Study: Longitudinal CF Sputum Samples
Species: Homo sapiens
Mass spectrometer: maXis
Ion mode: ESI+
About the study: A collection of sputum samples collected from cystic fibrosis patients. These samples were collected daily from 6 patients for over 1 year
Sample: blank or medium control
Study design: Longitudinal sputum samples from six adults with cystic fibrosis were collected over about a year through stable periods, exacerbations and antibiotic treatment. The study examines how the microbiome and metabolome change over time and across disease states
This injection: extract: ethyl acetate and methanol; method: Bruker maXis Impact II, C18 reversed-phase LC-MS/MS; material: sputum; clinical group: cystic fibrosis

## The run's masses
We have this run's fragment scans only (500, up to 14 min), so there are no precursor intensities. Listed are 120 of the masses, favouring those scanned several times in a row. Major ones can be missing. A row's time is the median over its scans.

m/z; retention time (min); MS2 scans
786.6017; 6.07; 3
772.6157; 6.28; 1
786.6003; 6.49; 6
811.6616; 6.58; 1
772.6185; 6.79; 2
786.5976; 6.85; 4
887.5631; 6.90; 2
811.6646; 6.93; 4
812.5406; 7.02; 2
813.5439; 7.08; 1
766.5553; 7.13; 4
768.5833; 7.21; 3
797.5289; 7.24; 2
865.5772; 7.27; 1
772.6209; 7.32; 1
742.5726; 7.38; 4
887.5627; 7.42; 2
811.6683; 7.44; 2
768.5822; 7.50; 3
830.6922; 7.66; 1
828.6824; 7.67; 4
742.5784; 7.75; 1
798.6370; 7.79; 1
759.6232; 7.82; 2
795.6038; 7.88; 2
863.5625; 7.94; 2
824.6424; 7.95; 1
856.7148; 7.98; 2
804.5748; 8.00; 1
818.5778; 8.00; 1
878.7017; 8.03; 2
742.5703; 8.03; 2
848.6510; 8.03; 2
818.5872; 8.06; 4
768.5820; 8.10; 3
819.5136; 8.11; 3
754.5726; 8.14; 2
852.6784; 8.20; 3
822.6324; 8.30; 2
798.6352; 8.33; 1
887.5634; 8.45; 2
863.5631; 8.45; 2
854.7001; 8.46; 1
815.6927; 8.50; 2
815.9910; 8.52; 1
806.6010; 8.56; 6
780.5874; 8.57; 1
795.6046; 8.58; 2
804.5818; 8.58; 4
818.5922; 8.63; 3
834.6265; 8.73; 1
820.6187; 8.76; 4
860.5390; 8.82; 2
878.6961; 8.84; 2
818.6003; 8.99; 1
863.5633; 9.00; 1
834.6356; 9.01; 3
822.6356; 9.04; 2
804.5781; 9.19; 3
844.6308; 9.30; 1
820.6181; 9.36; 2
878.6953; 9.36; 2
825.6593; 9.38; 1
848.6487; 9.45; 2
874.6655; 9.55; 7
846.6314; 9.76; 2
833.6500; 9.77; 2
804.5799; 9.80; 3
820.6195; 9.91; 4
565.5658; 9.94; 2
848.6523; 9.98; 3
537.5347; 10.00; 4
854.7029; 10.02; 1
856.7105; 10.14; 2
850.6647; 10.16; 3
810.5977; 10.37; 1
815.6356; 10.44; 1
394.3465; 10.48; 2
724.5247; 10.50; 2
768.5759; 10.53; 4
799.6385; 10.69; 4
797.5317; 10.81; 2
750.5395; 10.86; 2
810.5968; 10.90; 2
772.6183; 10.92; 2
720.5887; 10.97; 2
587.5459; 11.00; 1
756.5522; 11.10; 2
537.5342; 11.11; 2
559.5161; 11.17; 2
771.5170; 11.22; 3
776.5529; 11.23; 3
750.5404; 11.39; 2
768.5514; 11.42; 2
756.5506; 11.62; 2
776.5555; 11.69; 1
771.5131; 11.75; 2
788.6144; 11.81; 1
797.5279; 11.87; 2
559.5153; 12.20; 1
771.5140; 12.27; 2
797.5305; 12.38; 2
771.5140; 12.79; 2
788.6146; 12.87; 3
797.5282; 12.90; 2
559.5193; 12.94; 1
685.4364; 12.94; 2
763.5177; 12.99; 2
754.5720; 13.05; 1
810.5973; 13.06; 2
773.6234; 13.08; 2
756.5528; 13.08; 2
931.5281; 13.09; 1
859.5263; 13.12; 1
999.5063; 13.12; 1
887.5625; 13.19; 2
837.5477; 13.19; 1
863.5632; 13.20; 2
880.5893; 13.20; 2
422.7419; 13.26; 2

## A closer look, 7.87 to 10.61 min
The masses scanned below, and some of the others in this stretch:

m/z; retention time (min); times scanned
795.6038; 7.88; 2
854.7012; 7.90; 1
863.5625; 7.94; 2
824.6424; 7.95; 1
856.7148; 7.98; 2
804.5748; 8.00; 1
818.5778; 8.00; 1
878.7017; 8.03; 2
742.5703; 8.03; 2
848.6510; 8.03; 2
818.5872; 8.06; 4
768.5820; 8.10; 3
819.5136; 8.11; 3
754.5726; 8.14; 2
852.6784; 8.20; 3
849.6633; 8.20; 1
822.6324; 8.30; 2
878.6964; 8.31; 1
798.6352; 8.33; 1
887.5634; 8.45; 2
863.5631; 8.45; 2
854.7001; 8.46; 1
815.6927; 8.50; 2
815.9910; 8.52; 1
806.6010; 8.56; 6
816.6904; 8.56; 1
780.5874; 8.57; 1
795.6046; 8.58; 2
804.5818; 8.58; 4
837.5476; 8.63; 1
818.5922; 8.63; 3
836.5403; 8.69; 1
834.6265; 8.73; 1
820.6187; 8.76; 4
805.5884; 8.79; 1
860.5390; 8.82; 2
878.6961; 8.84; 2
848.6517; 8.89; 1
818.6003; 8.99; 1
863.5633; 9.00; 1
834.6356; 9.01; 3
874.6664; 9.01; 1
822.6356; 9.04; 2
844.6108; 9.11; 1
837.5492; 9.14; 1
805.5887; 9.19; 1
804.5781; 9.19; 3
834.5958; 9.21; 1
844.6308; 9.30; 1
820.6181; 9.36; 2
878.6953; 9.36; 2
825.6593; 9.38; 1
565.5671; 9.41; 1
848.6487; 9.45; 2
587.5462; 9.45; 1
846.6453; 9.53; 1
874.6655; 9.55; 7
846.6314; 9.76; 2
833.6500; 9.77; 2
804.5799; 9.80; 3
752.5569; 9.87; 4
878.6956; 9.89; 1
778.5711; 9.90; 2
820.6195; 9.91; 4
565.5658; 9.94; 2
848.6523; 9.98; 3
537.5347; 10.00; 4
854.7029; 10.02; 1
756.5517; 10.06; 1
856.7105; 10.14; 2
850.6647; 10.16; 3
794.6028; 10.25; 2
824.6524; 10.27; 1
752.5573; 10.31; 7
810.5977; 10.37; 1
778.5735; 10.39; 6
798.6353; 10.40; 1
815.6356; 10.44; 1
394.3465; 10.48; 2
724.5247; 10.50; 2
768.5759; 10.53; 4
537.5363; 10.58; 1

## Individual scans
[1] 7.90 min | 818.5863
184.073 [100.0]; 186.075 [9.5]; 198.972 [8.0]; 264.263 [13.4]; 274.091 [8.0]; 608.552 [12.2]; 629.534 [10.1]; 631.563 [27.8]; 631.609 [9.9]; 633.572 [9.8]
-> Tentatively the lipid PC 36:2;O2 (C44H84NO10P, [M+H]+). Estimated probability 0.57.
Peaks:
- 274.091: C11H16NO7+
- 629.534: C37H73O7+
- 631.563: C41H75O4+

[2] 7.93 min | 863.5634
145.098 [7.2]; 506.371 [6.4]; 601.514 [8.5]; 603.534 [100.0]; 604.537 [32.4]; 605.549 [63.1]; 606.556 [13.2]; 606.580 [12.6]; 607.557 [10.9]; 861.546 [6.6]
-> Ion C45H84O13P+, likely [M+H]+ of C45H83O13P; structure open. Estimated probability 0.74. Likely class: Glycerophospholipids.
Peaks:
- 603.534: C39H71O4+
- 605.549: C39H73O4+

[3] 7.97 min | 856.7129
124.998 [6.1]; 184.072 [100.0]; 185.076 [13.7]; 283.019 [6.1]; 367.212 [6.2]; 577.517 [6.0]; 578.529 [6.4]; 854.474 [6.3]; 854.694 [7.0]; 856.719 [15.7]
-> Tentatively the lipid PC O-42:2 (C50H98NO7P, [M+H]+). Estimated probability 0.57.
Peaks:
- 577.517: C37H69O4+
- 578.529: C33H73NO4P+
- 856.719: C50H99NO7P+ precursor

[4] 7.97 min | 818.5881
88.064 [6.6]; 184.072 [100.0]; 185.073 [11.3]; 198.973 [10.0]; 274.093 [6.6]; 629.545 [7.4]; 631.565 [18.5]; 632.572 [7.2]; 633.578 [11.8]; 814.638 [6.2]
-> Probably PC 36:2;O2, C44H84NO10P, as [M+H]+. Estimated probability 0.74.
Peaks:
- 274.093: C11H16NO7+
- 631.565: C41H75O4+
- 632.572: C37H79NO4P+
- 633.578: C41H77O4+

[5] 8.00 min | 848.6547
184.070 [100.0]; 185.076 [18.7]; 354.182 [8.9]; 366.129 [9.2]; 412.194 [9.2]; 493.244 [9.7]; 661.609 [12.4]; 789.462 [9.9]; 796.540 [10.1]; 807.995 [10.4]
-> Best ion formula, uncertain: C50H91NO7P+. A better scan would help confirm this.

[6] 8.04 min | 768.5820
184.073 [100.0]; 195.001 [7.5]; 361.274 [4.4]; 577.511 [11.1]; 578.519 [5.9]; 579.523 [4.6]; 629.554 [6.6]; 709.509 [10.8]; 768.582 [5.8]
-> Tentatively the lipid PC O-36:4 (C44H82NO7P, [M+H]+). A better scan would help confirm this. Estimated probability 0.53.
Peaks:
- 361.274: C23H37O3+
- 709.509: C41H74O7P+ (loss of C3H9N)
- 768.582: C44H83NO7P+ precursor

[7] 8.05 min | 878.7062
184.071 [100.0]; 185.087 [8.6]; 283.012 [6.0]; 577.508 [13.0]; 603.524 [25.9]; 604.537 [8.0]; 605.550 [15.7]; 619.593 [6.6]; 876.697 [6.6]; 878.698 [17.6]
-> Elutes with scan 3, and the two masses fit one molecule, C50H98NO7P, as [M+H]+ there and [M+Na]+ here. Going by this scan only: Best ion formula, uncertain: C52H97NO7P+. A better scan would help confirm this. Estimated probability 0.77.
Peaks:
- 604.537: C35H75NO4P+
- 605.550: C39H73O4+
- 878.698: C52H97NO7P+ precursor

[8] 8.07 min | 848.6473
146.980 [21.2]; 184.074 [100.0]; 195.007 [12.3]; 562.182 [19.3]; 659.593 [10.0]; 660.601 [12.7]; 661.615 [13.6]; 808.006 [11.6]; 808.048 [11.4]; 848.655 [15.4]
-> Tentatively the lipid PC O-42:6 (C50H90NO7P, [M+H]+). A better scan would help confirm this. Estimated probability 0.67.
Peaks:
- 661.615: C43H81O4+
- 848.655: C50H91NO7P+ precursor

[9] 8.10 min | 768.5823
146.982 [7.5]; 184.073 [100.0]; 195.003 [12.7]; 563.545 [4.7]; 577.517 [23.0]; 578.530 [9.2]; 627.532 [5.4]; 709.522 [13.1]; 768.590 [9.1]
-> Tentatively the lipid PC O-36:4 (C44H82NO7P, [M+H]+). A better scan would help confirm this. Estimated probability 0.61.
Peaks:
- 195.003: C5H8O6P+
- 577.517: C37H69O4+
- 578.530: C33H73NO4P+
- 627.532: C41H71O4+
- 768.590: C44H83NO7P+ precursor

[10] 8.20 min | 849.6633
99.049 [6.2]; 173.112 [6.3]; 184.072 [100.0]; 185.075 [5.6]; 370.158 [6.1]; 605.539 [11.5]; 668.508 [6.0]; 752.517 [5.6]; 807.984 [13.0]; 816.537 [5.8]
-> Tentatively the lipid PC O-42:6 (C50H90NO7P, [M+H]+). The selected precursor is its M+1 isotope peak. Estimated probability 0.61.

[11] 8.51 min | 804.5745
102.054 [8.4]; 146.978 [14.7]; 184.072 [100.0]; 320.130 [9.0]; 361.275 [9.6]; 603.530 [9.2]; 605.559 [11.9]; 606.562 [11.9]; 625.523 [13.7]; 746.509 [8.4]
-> Low-mass fragments fit 102.054 C4H8NO2+. Formula: undetermined. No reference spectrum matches.

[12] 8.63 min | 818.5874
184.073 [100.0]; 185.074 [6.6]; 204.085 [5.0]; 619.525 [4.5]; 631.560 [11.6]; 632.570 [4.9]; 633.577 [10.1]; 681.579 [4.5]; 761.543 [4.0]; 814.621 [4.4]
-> Probably PC 36:2;O2, C44H84NO10P, as [M+H]+. Estimated probability 0.74.
Peaks:
- 204.085: C8H14NO5+
- 632.570: C37H79NO4P+
- 681.579: C38H82O7P+

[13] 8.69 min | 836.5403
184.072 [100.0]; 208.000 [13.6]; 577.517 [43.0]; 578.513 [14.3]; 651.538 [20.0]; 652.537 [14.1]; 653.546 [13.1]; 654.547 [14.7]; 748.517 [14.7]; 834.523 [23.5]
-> Probably PS 40:6, C46H78NO10P, as [M+H]+. Estimated probability 0.74.
Peaks:
- 208.000: C5H7NO6P+
- 577.517: C37H69O4+
- 578.513: C36H68NO4+

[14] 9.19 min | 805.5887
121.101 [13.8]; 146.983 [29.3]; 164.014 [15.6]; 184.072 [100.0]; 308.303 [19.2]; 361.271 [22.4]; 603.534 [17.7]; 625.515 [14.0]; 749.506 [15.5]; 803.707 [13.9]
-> Low-mass fragments fit 121.101 C9H13+. Formula: undetermined. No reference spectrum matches.

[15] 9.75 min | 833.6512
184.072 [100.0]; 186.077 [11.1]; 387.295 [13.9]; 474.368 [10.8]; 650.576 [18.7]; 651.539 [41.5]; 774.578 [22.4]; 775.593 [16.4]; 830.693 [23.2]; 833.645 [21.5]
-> Tentatively the lipid SM 44:6;O2 (C49H89N2O6P, [M+H]+). Estimated probability 0.60.
Peaks:
- 474.368: C26H53NO4P+
- 774.578: C46H81NO6P+ (loss of C3H9N)
- 775.593: C47H84O6P+ (loss of C2H6N2)
- 833.645: C49H90N2O6P+ precursor

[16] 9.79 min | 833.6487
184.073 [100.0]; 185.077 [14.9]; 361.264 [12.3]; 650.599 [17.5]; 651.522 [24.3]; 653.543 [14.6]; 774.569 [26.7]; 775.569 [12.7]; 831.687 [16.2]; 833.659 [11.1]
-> Best ion formula, uncertain: C47H91N2NaO6P+. The call may need more than this one scan. Estimated probability 0.73.
Peaks:
- 774.569: C44H82NNaO6P+ (loss of C3H9N)
- 775.569: C43H81N2NaO6P+ (loss of C4H10)

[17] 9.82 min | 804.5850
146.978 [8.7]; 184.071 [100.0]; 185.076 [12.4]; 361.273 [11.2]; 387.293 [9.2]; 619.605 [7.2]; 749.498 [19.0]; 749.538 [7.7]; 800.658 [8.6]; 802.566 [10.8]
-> Best ion formula, uncertain: C47H83NO7P+.
Peaks:
- 361.273: C23H37O3+
- 619.605: C41H79O3+

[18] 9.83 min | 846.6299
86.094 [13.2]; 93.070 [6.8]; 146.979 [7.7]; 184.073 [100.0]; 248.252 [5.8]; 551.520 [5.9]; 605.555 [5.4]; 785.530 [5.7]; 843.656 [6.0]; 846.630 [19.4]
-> Tentatively the lipid PC O-42:7 (C50H88NO7P, [M+H]+). A better scan would help confirm this. Estimated probability 0.55.
Peaks:
- 93.070: C7H9+
- 551.520: C39H67O+
- 846.630: C50H89NO7P+ precursor

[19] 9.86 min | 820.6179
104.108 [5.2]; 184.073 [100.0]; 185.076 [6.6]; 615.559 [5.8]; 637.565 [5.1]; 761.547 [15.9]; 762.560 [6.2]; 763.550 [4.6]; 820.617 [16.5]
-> Ion C48H87NO7P+, likely [M+H]+ of C48H86NO7P; structure open. Estimated probability 0.81. Likely class: Glycerophospholipids.
Peaks:
- 761.547: C45H78O7P+ (loss of C3H9N)
- 820.617: C48H87NO7P+ precursor

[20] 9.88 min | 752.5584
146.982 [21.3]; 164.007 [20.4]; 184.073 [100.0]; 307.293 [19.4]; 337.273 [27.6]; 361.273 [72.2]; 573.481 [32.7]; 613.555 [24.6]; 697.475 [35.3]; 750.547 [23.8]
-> Best ion formula, uncertain: C43H79NO7P+. Estimated probability 0.74. Likely class: Glycerophospholipids.
Peaks:
- 337.273: C21H37O3+
- 361.273: C23H37O3+
- 613.555: C41H73O3+

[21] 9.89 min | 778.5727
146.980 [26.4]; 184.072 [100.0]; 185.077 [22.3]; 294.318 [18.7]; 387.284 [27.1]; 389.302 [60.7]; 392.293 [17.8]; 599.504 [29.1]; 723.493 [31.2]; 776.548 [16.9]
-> Ion C45H81NO7P+, likely [M+H]+ of C45H80NO7P; structure open. Estimated probability 0.70.
Peaks:
- 389.302: C25H41O3+
- 599.504: C39H67O4+

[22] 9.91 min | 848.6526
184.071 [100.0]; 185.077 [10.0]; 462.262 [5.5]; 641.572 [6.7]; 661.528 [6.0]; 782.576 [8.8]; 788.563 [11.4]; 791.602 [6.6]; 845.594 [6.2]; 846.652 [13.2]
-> Tentatively the lipid PC O-42:6 (C50H90NO7P, [M+H]+). Estimated probability 0.57.
Peaks:
- 661.528: C41H74O4P+
- 782.576: C48H81NO5P+

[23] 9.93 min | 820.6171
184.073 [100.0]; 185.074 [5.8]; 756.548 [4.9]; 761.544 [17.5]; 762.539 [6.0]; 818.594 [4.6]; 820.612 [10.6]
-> Composition C48H87NO7P+; not identified further. Estimated probability 0.96. Likely class: Glycerophospholipids. A better scan would help confirm this.
Peaks:
- 761.544: C45H78O7P+ (loss of C3H9N)
- 762.539: C44H77NO7P+ (loss of C4H10)
- 820.612: C48H87NO7P+ precursor

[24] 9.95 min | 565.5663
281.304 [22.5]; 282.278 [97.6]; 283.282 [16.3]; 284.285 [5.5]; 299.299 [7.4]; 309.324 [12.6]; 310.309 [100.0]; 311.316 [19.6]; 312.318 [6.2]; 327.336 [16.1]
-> [M+H]+ of C36H72N2O2; probably N-[2-(hexadecanoylamino)ethyl]octadecanamide, CCCCCCCCCCCCCCCCCC(=O)NCCNC(=O)CCCCCCCCCCCCCCC or a near isomer. Estimated probability 0.74. Likely class: Fatty Acyls. A better scan would help confirm this.
Peaks:
- 282.278: C18H36NO+
- 309.324: C20H41N2+
- 310.309: C20H40NO+
- 327.336: C20H43N2O+

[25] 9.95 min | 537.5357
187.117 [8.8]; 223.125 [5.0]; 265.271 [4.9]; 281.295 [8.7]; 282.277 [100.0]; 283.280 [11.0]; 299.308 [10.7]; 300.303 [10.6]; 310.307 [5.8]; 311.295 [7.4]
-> [M+H]+ of C34H68N2O2; a weak lead is N-[2-(hexadecanoylamino)ethyl]hexadecanamide, CCCCCCCCCCCCCCCC(=O)NCCNC(=O)CCCCCCCCCCCCCCC or something close to it. Estimated probability 0.70. Likely class: Fatty Acyls.
Peaks:
- 281.295: C18H37N2+
- 282.277: C18H36NO+
- 310.307: C20H40NO+
- 311.295: C20H39O2+

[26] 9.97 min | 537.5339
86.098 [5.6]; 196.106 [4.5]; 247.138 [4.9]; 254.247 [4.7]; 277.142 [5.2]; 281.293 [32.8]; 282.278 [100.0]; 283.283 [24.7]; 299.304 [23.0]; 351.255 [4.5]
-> [M+H]+ of C34H68N2O2; a weak lead is N-[2-(hexadecanoylamino)ethyl]hexadecanamide, CCCCCCCCCCCCCCCC(=O)NCCNC(=O)CCCCCCCCCCCCCCC or something close to it. Estimated probability 0.59. Likely class: Fatty Acyls. A better scan would help confirm this.
Peaks:
- 86.098: C5H12N+
- 254.247: C16H32NO+
- 281.293: C18H37N2+
- 282.278: C18H36NO+
- 299.304: C18H39N2O+

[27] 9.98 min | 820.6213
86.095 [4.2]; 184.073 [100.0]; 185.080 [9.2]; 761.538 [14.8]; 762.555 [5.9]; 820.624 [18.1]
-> Composition C48H87NO7P+; not identified further. Estimated probability 0.98. Likely class: Glycerophospholipids.
Peaks:
- 185.080: C9H13O4+
- 820.624: C48H87NO7P+ precursor

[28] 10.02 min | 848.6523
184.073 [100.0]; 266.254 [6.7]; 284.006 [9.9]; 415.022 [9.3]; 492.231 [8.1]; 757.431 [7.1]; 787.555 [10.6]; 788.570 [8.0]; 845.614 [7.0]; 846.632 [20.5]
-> Tentatively the lipid PC O-42:6 (C50H90NO7P, [M+H]+). Estimated probability 0.57.

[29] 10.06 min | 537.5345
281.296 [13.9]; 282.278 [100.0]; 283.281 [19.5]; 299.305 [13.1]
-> [M+H]+ of C34H68N2O2; a weak lead is N-[2-(hexadecanoylamino)ethyl]hexadecanamide, CCCCCCCCCCCCCCCC(=O)NCCNC(=O)CCCCCCCCCCCCCCC or something close to it. Estimated probability 0.68. Likely class: Fatty Acyls.
Peaks:
- 281.296: C18H37N2+
- 282.278: C18H36NO+
- 299.305: C18H39N2O+

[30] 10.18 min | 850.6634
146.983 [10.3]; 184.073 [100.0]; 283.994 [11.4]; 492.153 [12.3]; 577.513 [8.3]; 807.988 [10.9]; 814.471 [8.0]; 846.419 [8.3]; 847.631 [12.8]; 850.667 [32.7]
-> Tentatively the lipid PC O-42:5 (C50H92NO7P, [M+H]+). Estimated probability 0.57.
Peaks:
- 146.983: C4H4O4P+
- 850.667: C50H93NO7P+ precursor

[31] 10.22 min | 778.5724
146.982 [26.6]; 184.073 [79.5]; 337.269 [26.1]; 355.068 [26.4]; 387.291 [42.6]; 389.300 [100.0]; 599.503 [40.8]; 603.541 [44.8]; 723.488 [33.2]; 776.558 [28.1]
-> Best ion formula, uncertain: C45H81NO7P+.

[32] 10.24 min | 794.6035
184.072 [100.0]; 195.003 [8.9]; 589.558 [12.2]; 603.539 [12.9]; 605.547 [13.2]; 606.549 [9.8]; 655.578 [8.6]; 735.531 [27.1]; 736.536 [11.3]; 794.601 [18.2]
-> Ion C46H85NO7P+, likely [M+H]+ of C46H84NO7P; structure open. Estimated probability 0.86. Likely class: Glycerophospholipids. A better scan would help confirm this.
Peaks:
- 195.003: C5H8O6P+
- 589.558: C39H73O3+
- 603.539: C39H71O4+
- 605.547: C39H73O4+
- 655.578: C40H80O4P+
- 735.531: C43H76O7P+ (loss of C3H9N)
- 794.601: C46H85NO7P+ precursor

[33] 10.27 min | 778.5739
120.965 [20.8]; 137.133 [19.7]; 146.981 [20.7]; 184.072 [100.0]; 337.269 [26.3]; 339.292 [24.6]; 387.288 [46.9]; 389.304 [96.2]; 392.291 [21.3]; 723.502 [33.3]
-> Best ion formula, uncertain: C45H81NO7P+. Estimated probability 0.74. Likely class: Glycerophospholipids.
Peaks:
- 137.133: C10H17+
- 387.288: C25H39O3+
- 389.304: C25H41O3+

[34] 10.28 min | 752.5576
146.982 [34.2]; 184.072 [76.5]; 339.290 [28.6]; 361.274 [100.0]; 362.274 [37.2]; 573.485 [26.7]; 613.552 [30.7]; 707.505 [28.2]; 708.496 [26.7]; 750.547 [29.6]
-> Best ion formula, uncertain: C43H79NO7P+. Estimated probability 0.74. Likely class: Glycerophospholipids.
Peaks:
- 146.982: C4H4O4P+
- 339.290: C21H39O3+
- 361.274: C23H37O3+
- 573.485: C37H65O4+
- 613.552: C41H73O3+
- 707.505: C41H72O7P+ (loss of C2H7N)
- 708.496: C40H71NO7P+ (loss of C3H8)

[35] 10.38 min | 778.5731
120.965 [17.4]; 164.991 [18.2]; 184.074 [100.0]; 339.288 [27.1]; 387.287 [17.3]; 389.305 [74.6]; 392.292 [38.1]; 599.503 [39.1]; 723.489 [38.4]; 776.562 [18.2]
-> Best ion formula, uncertain: C45H81NO7P+. Estimated probability 0.77. Likely class: Glycerophospholipids.
Peaks:
- 339.288: C21H39O3+
- 387.287: C25H39O3+
- 389.305: C25H41O3+
- 599.503: C39H67O4+

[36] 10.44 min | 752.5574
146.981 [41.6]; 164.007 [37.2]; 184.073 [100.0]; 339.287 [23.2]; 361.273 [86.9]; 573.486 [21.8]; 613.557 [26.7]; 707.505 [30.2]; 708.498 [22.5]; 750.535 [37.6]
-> Best ion formula, uncertain: C43H79NO7P+. Estimated probability 0.74. Likely class: Glycerophospholipids.
Peaks:
- 339.287: C21H39O3+
- 361.273: C23H37O3+
- 573.486: C37H65O4+
- 613.557: C41H73O3+
- 707.505: C41H72O7P+ (loss of C2H7N)
- 708.498: C40H71NO7P+ (loss of C3H8)

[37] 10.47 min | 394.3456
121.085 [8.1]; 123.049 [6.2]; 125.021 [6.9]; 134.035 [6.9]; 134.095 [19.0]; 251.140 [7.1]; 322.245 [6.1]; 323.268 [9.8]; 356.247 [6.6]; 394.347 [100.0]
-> Composition C28H44N+; not identified further. A better scan would help confirm this.

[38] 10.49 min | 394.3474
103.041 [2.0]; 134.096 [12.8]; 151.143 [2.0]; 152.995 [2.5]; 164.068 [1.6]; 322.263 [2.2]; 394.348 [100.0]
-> Tentatively DODPA, CC(C)(C)CC(C)(C)c1ccc(Nc2ccc(C(C)(C)CC(C)(C)C)cc2)cc1 (C28H43N, [M+H]+). Estimated probability 0.51.
Peaks:
- 134.096: C9H12N+
- 394.348: C28H44N+ precursor
Possible structures for C28H43N [M+H]+ (probability):
- 51% DODPA, CC(C)(C)CC(C)(C)c1ccc(Nc2ccc(C(C)(C)CC(C)(C)C)cc2)cc1
- 49% not listed

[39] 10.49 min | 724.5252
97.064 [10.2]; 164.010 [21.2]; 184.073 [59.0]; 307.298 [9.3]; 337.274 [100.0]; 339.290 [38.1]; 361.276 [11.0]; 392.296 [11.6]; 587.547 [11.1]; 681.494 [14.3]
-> Ion C41H75NO7P+, likely [M+H]+ of C41H74NO7P; structure open. Estimated probability 0.79. Likely class: Glycerophospholipids.
Peaks:
- 97.064: C6H9O+
- 164.010: C4H7NO4P+
- 307.298: C21H39O+
- 337.274: C21H37O3+
- 339.290: C21H39O3+

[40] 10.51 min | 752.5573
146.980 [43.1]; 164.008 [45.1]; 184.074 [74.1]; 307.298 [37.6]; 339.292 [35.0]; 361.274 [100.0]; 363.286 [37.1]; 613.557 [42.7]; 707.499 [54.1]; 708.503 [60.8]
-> Best ion formula, uncertain: C43H79NO7P+. Estimated probability 0.74. Likely class: Glycerophospholipids.
Peaks:
- 307.298: C21H39O+
- 361.274: C23H37O3+
- 363.286: C23H39O3+
- 613.557: C41H73O3+
- 707.499: C41H72O7P+ (loss of C2H7N)

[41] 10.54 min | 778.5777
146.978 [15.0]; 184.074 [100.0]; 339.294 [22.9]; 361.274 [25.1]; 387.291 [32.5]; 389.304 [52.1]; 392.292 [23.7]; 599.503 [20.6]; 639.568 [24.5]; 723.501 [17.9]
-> Ion C45H81NO7P+, likely [M+H]+ of C45H80NO7P; structure open. Estimated probability 0.85. Likely class: Glycerophospholipids. A better scan would help confirm this.
Peaks:
- 361.274: C23H37O3+
- 389.304: C25H41O3+
- 599.503: C39H67O4+
- 639.568: C43H75O3+

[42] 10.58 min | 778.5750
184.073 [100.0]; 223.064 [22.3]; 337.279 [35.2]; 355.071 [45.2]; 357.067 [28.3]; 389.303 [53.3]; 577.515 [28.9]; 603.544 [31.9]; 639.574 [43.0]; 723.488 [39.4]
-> Best ion formula, uncertain: C45H81NO7P+. Estimated probability 0.89. Likely class: Glycerophospholipids. A better scan would help confirm this.
Peaks:
- 389.303: C25H41O3+
- 577.515: C37H69O4+
- 639.574: C43H75O3+

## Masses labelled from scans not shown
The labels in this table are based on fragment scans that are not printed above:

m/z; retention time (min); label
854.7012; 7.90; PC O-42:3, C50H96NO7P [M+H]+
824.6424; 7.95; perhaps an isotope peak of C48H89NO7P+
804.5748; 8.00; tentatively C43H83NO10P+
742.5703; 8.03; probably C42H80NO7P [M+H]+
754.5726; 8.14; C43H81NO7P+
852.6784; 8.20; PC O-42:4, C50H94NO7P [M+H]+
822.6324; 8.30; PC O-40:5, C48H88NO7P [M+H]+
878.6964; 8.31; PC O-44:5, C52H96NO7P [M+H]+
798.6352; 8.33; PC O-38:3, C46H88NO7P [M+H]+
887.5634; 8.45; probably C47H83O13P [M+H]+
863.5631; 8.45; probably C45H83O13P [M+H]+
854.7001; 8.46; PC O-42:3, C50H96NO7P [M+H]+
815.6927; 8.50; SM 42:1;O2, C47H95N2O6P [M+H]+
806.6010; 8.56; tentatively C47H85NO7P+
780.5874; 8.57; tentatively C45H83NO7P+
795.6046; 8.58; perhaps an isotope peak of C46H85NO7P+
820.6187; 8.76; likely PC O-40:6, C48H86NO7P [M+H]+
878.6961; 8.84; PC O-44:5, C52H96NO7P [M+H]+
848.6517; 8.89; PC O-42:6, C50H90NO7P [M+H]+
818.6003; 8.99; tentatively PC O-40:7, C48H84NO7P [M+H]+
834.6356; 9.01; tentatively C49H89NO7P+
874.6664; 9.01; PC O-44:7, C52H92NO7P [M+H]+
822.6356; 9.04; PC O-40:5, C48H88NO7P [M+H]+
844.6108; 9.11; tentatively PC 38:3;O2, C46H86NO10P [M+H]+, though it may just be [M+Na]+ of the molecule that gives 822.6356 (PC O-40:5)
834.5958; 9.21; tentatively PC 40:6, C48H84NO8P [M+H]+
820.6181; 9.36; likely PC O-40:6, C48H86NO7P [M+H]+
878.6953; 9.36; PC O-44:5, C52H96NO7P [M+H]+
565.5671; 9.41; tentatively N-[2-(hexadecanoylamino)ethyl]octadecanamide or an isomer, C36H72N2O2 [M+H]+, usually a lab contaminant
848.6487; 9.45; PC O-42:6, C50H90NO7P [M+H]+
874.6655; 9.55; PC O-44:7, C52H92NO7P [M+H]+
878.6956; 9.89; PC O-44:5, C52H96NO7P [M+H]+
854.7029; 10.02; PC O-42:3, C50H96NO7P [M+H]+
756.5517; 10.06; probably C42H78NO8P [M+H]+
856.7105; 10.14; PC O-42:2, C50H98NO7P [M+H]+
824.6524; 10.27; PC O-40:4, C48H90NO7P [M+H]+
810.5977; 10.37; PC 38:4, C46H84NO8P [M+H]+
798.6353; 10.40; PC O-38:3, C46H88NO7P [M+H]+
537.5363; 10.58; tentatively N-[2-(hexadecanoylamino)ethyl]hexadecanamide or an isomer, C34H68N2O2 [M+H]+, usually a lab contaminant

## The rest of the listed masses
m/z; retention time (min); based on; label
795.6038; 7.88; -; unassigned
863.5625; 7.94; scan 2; probably C45H83O13P [M+H]+
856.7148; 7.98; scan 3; tentatively PC O-42:2, C50H98NO7P [M+H]+
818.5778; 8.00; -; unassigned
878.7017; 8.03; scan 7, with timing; tentatively C52H97NO7P+, though it may just be [M+Na]+ of the molecule that gives 856.7148 (tentatively PC O-42:2)
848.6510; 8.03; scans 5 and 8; tentatively PC O-42:6, C50H90NO7P [M+H]+
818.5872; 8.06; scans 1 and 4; likely PC 36:2;O2, C44H84NO10P [M+H]+
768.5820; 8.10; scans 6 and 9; tentatively PC O-36:4, C44H82NO7P [M+H]+
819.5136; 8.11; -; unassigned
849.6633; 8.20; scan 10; perhaps an isotope peak of C50H91NO7P+
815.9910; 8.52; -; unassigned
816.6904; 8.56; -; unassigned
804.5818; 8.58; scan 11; unassigned
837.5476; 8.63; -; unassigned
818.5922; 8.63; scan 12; likely PC 36:2;O2, C44H84NO10P [M+H]+
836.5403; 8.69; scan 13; likely PS 40:6, C46H78NO10P [M+H]+
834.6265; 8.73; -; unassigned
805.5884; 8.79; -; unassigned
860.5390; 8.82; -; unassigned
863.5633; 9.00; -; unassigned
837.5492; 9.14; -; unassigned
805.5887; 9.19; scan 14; unassigned
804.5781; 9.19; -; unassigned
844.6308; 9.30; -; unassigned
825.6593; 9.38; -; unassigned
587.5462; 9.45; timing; probably [M+Na]+ of the molecule that gives 565.5671 (tentatively N-[2-(hexadecanoylamino)ethyl]octadecanamide or an isomer), usually a lab contaminant
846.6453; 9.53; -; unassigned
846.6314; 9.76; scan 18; tentatively PC O-42:7, C50H88NO7P [M+H]+
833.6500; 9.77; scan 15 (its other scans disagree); tentatively SM 44:6;O2, C49H89N2O6P [M+H]+
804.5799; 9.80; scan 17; tentatively C47H83NO7P+
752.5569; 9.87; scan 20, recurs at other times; tentatively C43H79NO7P+ (perhaps background, or a peak's tail)
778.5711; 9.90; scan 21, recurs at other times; probably C45H80NO7P [M+H]+ (perhaps background, or a peak's tail)
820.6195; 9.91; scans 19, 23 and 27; probably C48H86NO7P [M+H]+
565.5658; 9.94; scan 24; likely N-[2-(hexadecanoylamino)ethyl]octadecanamide or an isomer, C36H72N2O2 [M+H]+, usually a lab contaminant
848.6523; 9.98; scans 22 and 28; tentatively PC O-42:6, C50H90NO7P [M+H]+
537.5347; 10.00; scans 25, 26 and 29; tentatively N-[2-(hexadecanoylamino)ethyl]hexadecanamide or an isomer, C34H68N2O2 [M+H]+, usually a lab contaminant
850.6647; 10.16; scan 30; tentatively PC O-42:5, C50H92NO7P [M+H]+
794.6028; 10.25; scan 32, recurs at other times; probably C46H84NO7P [M+H]+ (perhaps background, or a peak's tail)
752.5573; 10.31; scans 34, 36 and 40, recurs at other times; tentatively C43H79NO7P+ (perhaps background, or a peak's tail)
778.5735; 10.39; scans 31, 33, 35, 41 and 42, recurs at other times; probably C45H80NO7P [M+H]+ (perhaps background, or a peak's tail)
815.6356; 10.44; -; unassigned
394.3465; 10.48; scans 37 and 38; tentatively DODPA, C28H43N [M+H]+, usually a lab contaminant
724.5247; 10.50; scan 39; probably C41H74NO7P [M+H]+
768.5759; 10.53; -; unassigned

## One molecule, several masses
- At 9.41 min, 2 masses probably come from one molecule, tentatively N-[2-(hexadecanoylamino)ethyl]octadecanamide or an isomer (C36H72N2O2), usually a lab contaminant: 565.5671 [M+H]+ and 587.5462 [M+Na]+.